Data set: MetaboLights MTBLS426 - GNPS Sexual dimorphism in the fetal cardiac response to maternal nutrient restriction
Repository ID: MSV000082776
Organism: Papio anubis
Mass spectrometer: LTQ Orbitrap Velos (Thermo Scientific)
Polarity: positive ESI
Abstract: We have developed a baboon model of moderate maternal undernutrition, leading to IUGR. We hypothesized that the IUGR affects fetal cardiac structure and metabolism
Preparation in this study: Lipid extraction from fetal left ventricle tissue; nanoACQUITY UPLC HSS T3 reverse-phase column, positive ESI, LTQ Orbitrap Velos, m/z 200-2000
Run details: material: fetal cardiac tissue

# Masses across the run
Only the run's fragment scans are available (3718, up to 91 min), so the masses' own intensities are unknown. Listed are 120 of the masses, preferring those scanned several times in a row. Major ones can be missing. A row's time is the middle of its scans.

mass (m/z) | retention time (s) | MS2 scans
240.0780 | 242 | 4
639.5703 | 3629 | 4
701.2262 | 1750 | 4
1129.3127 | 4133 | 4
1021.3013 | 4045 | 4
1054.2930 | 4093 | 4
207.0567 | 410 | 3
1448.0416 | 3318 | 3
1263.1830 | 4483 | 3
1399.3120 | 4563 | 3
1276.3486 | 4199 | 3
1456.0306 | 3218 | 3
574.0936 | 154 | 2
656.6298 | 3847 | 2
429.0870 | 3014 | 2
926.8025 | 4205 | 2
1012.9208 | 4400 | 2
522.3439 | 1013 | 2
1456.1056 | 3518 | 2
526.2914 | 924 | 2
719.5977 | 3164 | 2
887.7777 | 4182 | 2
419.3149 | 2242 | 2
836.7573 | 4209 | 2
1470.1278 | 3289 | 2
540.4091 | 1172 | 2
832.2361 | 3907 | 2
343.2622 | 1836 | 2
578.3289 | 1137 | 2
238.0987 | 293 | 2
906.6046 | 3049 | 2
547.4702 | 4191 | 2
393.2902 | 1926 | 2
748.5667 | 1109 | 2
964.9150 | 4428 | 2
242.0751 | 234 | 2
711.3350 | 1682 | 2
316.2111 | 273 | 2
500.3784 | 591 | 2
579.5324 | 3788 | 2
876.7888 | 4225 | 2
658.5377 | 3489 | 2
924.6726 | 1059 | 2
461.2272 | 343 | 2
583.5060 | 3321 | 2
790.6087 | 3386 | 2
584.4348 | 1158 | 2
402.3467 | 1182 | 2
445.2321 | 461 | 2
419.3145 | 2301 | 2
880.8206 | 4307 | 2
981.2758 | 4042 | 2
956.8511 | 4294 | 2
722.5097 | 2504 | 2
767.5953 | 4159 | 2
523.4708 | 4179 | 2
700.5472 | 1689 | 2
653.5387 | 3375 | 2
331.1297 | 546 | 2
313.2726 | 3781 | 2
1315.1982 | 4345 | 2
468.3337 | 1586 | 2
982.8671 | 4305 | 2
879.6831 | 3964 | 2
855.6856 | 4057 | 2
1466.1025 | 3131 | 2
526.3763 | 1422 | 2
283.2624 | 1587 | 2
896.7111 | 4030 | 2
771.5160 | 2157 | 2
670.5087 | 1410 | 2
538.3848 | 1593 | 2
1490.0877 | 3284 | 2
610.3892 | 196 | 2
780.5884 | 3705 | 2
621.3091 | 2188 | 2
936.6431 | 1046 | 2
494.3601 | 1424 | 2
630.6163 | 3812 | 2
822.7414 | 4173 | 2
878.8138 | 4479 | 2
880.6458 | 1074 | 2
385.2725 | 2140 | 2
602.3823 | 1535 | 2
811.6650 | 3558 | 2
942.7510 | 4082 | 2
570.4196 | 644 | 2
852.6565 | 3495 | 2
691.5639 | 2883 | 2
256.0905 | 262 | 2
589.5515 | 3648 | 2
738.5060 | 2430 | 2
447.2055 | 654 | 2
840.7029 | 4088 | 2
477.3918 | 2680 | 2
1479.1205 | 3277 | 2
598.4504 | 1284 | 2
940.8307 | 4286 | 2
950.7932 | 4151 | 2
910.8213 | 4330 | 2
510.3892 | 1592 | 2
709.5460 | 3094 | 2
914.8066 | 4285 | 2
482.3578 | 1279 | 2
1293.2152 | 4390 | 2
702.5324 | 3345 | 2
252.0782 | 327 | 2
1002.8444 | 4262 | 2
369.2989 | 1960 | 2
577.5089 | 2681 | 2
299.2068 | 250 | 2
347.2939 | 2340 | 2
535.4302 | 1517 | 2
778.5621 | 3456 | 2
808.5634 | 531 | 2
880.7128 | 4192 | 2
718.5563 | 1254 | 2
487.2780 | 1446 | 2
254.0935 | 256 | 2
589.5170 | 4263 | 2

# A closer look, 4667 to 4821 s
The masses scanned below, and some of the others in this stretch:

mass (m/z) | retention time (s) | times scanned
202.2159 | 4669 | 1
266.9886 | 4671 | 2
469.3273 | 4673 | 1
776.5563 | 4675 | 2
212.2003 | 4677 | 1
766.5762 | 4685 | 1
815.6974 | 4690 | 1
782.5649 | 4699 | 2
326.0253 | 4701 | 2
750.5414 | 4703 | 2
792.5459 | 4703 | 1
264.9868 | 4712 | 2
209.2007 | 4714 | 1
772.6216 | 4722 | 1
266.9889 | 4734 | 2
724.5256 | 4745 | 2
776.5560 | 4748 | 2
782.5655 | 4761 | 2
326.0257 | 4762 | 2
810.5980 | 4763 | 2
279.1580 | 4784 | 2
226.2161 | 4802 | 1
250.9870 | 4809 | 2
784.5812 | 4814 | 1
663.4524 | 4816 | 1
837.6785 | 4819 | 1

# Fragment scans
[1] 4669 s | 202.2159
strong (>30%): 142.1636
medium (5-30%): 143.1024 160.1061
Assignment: Tentative composition C12H28NO+. Much of the strong signal is not assigned to this ion.

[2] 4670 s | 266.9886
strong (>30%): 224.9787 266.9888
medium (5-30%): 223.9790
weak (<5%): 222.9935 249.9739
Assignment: Likely inorganic or metal-containing ion.

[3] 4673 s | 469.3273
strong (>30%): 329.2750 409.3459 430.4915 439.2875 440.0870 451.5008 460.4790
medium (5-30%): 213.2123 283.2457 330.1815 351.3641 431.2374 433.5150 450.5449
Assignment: No confident formula. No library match.

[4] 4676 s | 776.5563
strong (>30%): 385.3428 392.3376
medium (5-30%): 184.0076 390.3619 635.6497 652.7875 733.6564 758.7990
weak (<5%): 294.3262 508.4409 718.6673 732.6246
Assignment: The ion is C45H79NO7P+. This scan alone may not settle the call.

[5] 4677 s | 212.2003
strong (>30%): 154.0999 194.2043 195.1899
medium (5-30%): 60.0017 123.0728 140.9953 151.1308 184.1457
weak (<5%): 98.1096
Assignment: Tentative composition C13H26NO+. Much of the strong signal is not assigned to this ion.

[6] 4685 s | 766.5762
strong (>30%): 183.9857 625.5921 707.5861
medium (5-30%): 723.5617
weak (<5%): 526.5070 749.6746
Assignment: Tentative composition C44H81NO7P+. This scan alone may not settle the call.
Peak formulas, by exact mass:
m/z 625.5921 C43H77O2+

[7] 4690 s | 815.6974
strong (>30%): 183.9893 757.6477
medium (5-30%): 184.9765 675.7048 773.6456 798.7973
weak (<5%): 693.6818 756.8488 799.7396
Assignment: Tentative composition C47H96N2O6P+.

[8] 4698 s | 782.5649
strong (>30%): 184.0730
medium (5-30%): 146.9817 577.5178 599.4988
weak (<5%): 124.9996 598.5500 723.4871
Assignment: Tentative composition C42H82NNaO8P+. Class: Glycerophospholipids.
Peak formulas, by exact mass:
m/z 146.9817 C2H5NaO4P+
m/z 599.4988 C37H68NaO4+

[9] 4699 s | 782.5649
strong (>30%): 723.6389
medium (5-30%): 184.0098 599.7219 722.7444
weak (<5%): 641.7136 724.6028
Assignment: Tentative composition C44H81NO8P+. This scan alone may not settle the call. Much of the strong signal is not assigned to this ion.

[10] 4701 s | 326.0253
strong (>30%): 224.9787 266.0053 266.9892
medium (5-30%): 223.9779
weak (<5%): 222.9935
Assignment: Precursor loses C2H4O2 to 266.0053. Tentative formulas, best first: C12H12N3O4S2+, score 0.81. Top candidate: [M+H]+ of C12H11N3O4S2. If C12H12N3O4S2+: peaks explained: 266.9892 C10H7N2O3S2+, 266.0053 C10H8N3O2S2+, 224.9787 C8H5N2O2S2+, 223.9779 C4H6N3O4S2+. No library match.

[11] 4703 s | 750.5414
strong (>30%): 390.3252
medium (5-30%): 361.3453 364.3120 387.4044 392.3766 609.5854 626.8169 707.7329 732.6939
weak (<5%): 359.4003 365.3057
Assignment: Tentative composition C43H77NO7P+. This scan alone may not settle the call.
Peak formulas, by exact mass:
m/z 361.3453 C25H45O+
m/z 609.5854 C42H75NO+•

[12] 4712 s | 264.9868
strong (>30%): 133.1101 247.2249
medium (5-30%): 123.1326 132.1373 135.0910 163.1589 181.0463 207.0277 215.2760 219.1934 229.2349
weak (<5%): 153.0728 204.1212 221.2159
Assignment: No confident formula. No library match.

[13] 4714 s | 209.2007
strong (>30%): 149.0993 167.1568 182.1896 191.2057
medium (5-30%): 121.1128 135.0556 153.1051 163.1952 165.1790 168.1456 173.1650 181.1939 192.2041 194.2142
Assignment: Precursor loses HCN to 182.1896. No confident formula. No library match.

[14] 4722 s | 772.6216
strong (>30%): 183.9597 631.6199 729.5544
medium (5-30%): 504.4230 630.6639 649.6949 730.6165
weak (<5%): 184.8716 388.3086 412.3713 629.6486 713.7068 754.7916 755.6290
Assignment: Tentative composition C44H87NO7P+. Much of the strong signal is not assigned to this ion.

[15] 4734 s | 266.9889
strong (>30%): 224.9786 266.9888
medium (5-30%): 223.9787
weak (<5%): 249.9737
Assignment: Likely inorganic or metal-containing ion.

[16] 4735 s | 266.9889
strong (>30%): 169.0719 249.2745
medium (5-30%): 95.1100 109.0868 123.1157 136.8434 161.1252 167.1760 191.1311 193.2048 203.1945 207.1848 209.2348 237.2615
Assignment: Likely inorganic or metal-containing ion. This scan alone may not settle the call.

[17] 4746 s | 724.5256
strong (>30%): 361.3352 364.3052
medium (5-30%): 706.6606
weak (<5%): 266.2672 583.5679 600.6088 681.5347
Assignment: The ion is C41H75NO7P+. This scan alone may not settle the call.

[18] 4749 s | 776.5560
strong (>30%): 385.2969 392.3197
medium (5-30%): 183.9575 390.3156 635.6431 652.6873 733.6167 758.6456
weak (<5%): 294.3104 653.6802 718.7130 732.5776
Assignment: The ion is C45H79NO7P+. Class: Glycerophospholipids. This scan alone may not settle the call.
Peak formulas, by exact mass:
m/z 385.2969 C25H39NO2+•
m/z 390.3156 C28H40N+

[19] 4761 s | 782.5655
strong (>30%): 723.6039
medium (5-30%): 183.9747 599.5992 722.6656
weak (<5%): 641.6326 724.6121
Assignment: The ion is C42H82NNaO8P+. This scan alone may not settle the call.

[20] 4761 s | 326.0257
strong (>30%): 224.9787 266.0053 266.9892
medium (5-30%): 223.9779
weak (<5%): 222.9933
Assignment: Precursor loses C2H4O2 to 266.0053. Tentative formulas, best first: C12H12N3O4S2+, score 0.75. Top candidate: [M+H]+ of C12H11N3O4S2. If C12H12N3O4S2+: peaks explained: 266.9892 C10H7N2O3S2+, 266.0053 C10H8N3O2S2+, 224.9787 C8H5N2O2S2+, 223.9779 C4H6N3O4S2+. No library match.

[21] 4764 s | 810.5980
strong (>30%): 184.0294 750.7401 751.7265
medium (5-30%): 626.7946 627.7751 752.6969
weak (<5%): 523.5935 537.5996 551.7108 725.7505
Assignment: Tentative composition C46H85NO8P+. Much of the strong signal is not assigned to this ion.

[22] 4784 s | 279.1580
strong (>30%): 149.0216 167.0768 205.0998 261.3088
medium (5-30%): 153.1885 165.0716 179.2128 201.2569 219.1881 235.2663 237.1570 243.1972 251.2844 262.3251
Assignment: The ion is C16H23O4+. This scan alone may not settle the call. Much of the strong signal is not assigned to this ion.

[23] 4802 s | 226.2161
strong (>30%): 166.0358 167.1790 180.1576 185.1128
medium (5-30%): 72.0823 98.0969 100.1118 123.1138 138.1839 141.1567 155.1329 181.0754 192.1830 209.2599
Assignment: Fragments with one fitting formula: 167.1790 C12H23+, 100.1118 C6H14N+, 98.0969 C6H12N+. No confident formula. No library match.

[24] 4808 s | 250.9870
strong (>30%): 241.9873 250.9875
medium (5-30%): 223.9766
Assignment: Likely inorganic or metal-containing ion.

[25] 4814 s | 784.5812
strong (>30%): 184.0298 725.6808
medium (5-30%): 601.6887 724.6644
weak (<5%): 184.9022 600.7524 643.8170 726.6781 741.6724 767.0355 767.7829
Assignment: Ion C44H83NO8P+, likely [M+H]+ of C44H82NO8P; structure open.

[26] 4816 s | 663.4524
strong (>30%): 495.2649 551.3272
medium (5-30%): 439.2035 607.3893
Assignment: Likely Tris(2,4-di-tert-butylphenyl)phosphate, CC(C)(C)c1ccc(OP(=O)(Oc2ccc(C(C)(C)C)cc2C(C)(C)C)Oc2ccc(C(C)(C)C)cc2C(C)(C)C)c(C(C)(C)C)c1 (C42H63O4P, [M+H]+). Class: Organic phosphoric acids and derivatives.
Ranked candidates for C42H63O4P [M+H]+:
80% Tris(2,4-di-tert-butylphenyl)phosphate, CC(C)(C)c1ccc(OP(=O)(Oc2ccc(C(C)(C)C)cc2C(C)(C)C)Oc2ccc(C(C)(C)C)cc2C(C)(C)C)c(C(C)(C)C)c1
4% tris(3,5-ditert-butylphenyl) phosphate, CC(C)(C)c1cc(OP(=O)(Oc2cc(C(C)(C)C)cc(C(C)(C)C)c2)Oc2cc(C(C)(C)C)cc(C(C)(C)C)c2)cc(C(C)(C)C)c1
16% other
Peak formulas, by exact mass:
m/z 439.2035 C26H32O4P+
m/z 495.2649 C30H40O4P+
m/z 551.3272 C34H48O4P+
m/z 607.3893 C38H56O4P+ (loss of C4H8)

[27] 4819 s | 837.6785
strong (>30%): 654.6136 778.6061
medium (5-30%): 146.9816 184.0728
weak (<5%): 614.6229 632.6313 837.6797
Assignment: Probably SM 42:1;O2, C47H95N2O6P, as [M+Na]+.
Peak formulas, by exact mass:
m/z 146.9816 C2H5NaO4P+
m/z 654.6136 C42H81NNaO2+
m/z 778.6061 C44H86NNaO6P+ (loss of C3H9N)
m/z 837.6797 C47H95N2NaO6P+ precursor

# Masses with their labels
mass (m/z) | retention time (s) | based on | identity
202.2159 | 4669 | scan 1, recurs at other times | tentatively C12H28NO+ (the spectrum may be mixed) (perhaps background, or a peak's tail)
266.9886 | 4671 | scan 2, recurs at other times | probably an inorganic or metal-containing ion (perhaps background, or a peak's tail)
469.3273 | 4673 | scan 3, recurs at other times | unknown (perhaps background, or a peak's tail)
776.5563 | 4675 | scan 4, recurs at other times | probably C45H79NO7P+ (perhaps background, or a peak's tail)
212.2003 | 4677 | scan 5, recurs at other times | tentatively C13H26NO+ (the spectrum may be mixed) (perhaps background, or a peak's tail)
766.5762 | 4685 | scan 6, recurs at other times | tentatively C44H81NO7P+ (perhaps background, or a peak's tail)
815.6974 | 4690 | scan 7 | tentatively C47H96N2O6P+
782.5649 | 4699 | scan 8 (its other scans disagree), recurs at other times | tentatively C42H82NNaO8P+ (perhaps background, or a peak's tail)
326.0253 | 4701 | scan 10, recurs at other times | unknown (perhaps background, or a peak's tail)
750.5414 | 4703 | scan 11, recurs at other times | tentatively C43H77NO7P+ (perhaps background, or a peak's tail)
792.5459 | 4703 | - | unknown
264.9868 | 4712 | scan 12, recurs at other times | unknown (perhaps background, or a peak's tail)
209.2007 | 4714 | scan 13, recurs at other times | unknown (perhaps background, or a peak's tail)
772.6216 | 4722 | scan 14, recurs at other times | tentatively C44H87NO7P+ (the spectrum may be mixed) (perhaps background, or a peak's tail)
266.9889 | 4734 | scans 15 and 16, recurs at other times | probably an inorganic or metal-containing ion (perhaps background, or a peak's tail)
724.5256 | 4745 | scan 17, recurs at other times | probably C41H75NO7P+ (perhaps background, or a peak's tail)
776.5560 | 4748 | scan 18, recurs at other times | probably C45H79NO7P+ (perhaps background, or a peak's tail)
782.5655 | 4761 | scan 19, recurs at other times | probably C42H82NNaO8P+ (perhaps background, or a peak's tail)
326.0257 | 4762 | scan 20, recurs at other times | unknown (perhaps background, or a peak's tail)
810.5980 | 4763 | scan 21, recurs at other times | tentatively C46H85NO8P+ (the spectrum may be mixed) (perhaps background, or a peak's tail)
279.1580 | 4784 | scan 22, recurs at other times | probably C16H23O4+ (the spectrum may be mixed) (perhaps background, or a peak's tail)
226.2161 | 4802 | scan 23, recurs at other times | unknown (perhaps background, or a peak's tail)
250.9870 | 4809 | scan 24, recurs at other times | probably an inorganic or metal-containing ion (perhaps background, or a peak's tail)
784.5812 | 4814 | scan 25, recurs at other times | probably C44H82NO8P [M+H]+ (perhaps background, or a peak's tail)
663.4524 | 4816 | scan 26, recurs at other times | likely Tris(2,4-di-tert-butylphenyl)phosphate, C42H63O4P [M+H]+, usually a lab contaminant (perhaps background, or a peak's tail)
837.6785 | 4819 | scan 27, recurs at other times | likely SM 42:1;O2, C47H95N2O6P [M+Na]+ (perhaps background, or a peak's tail)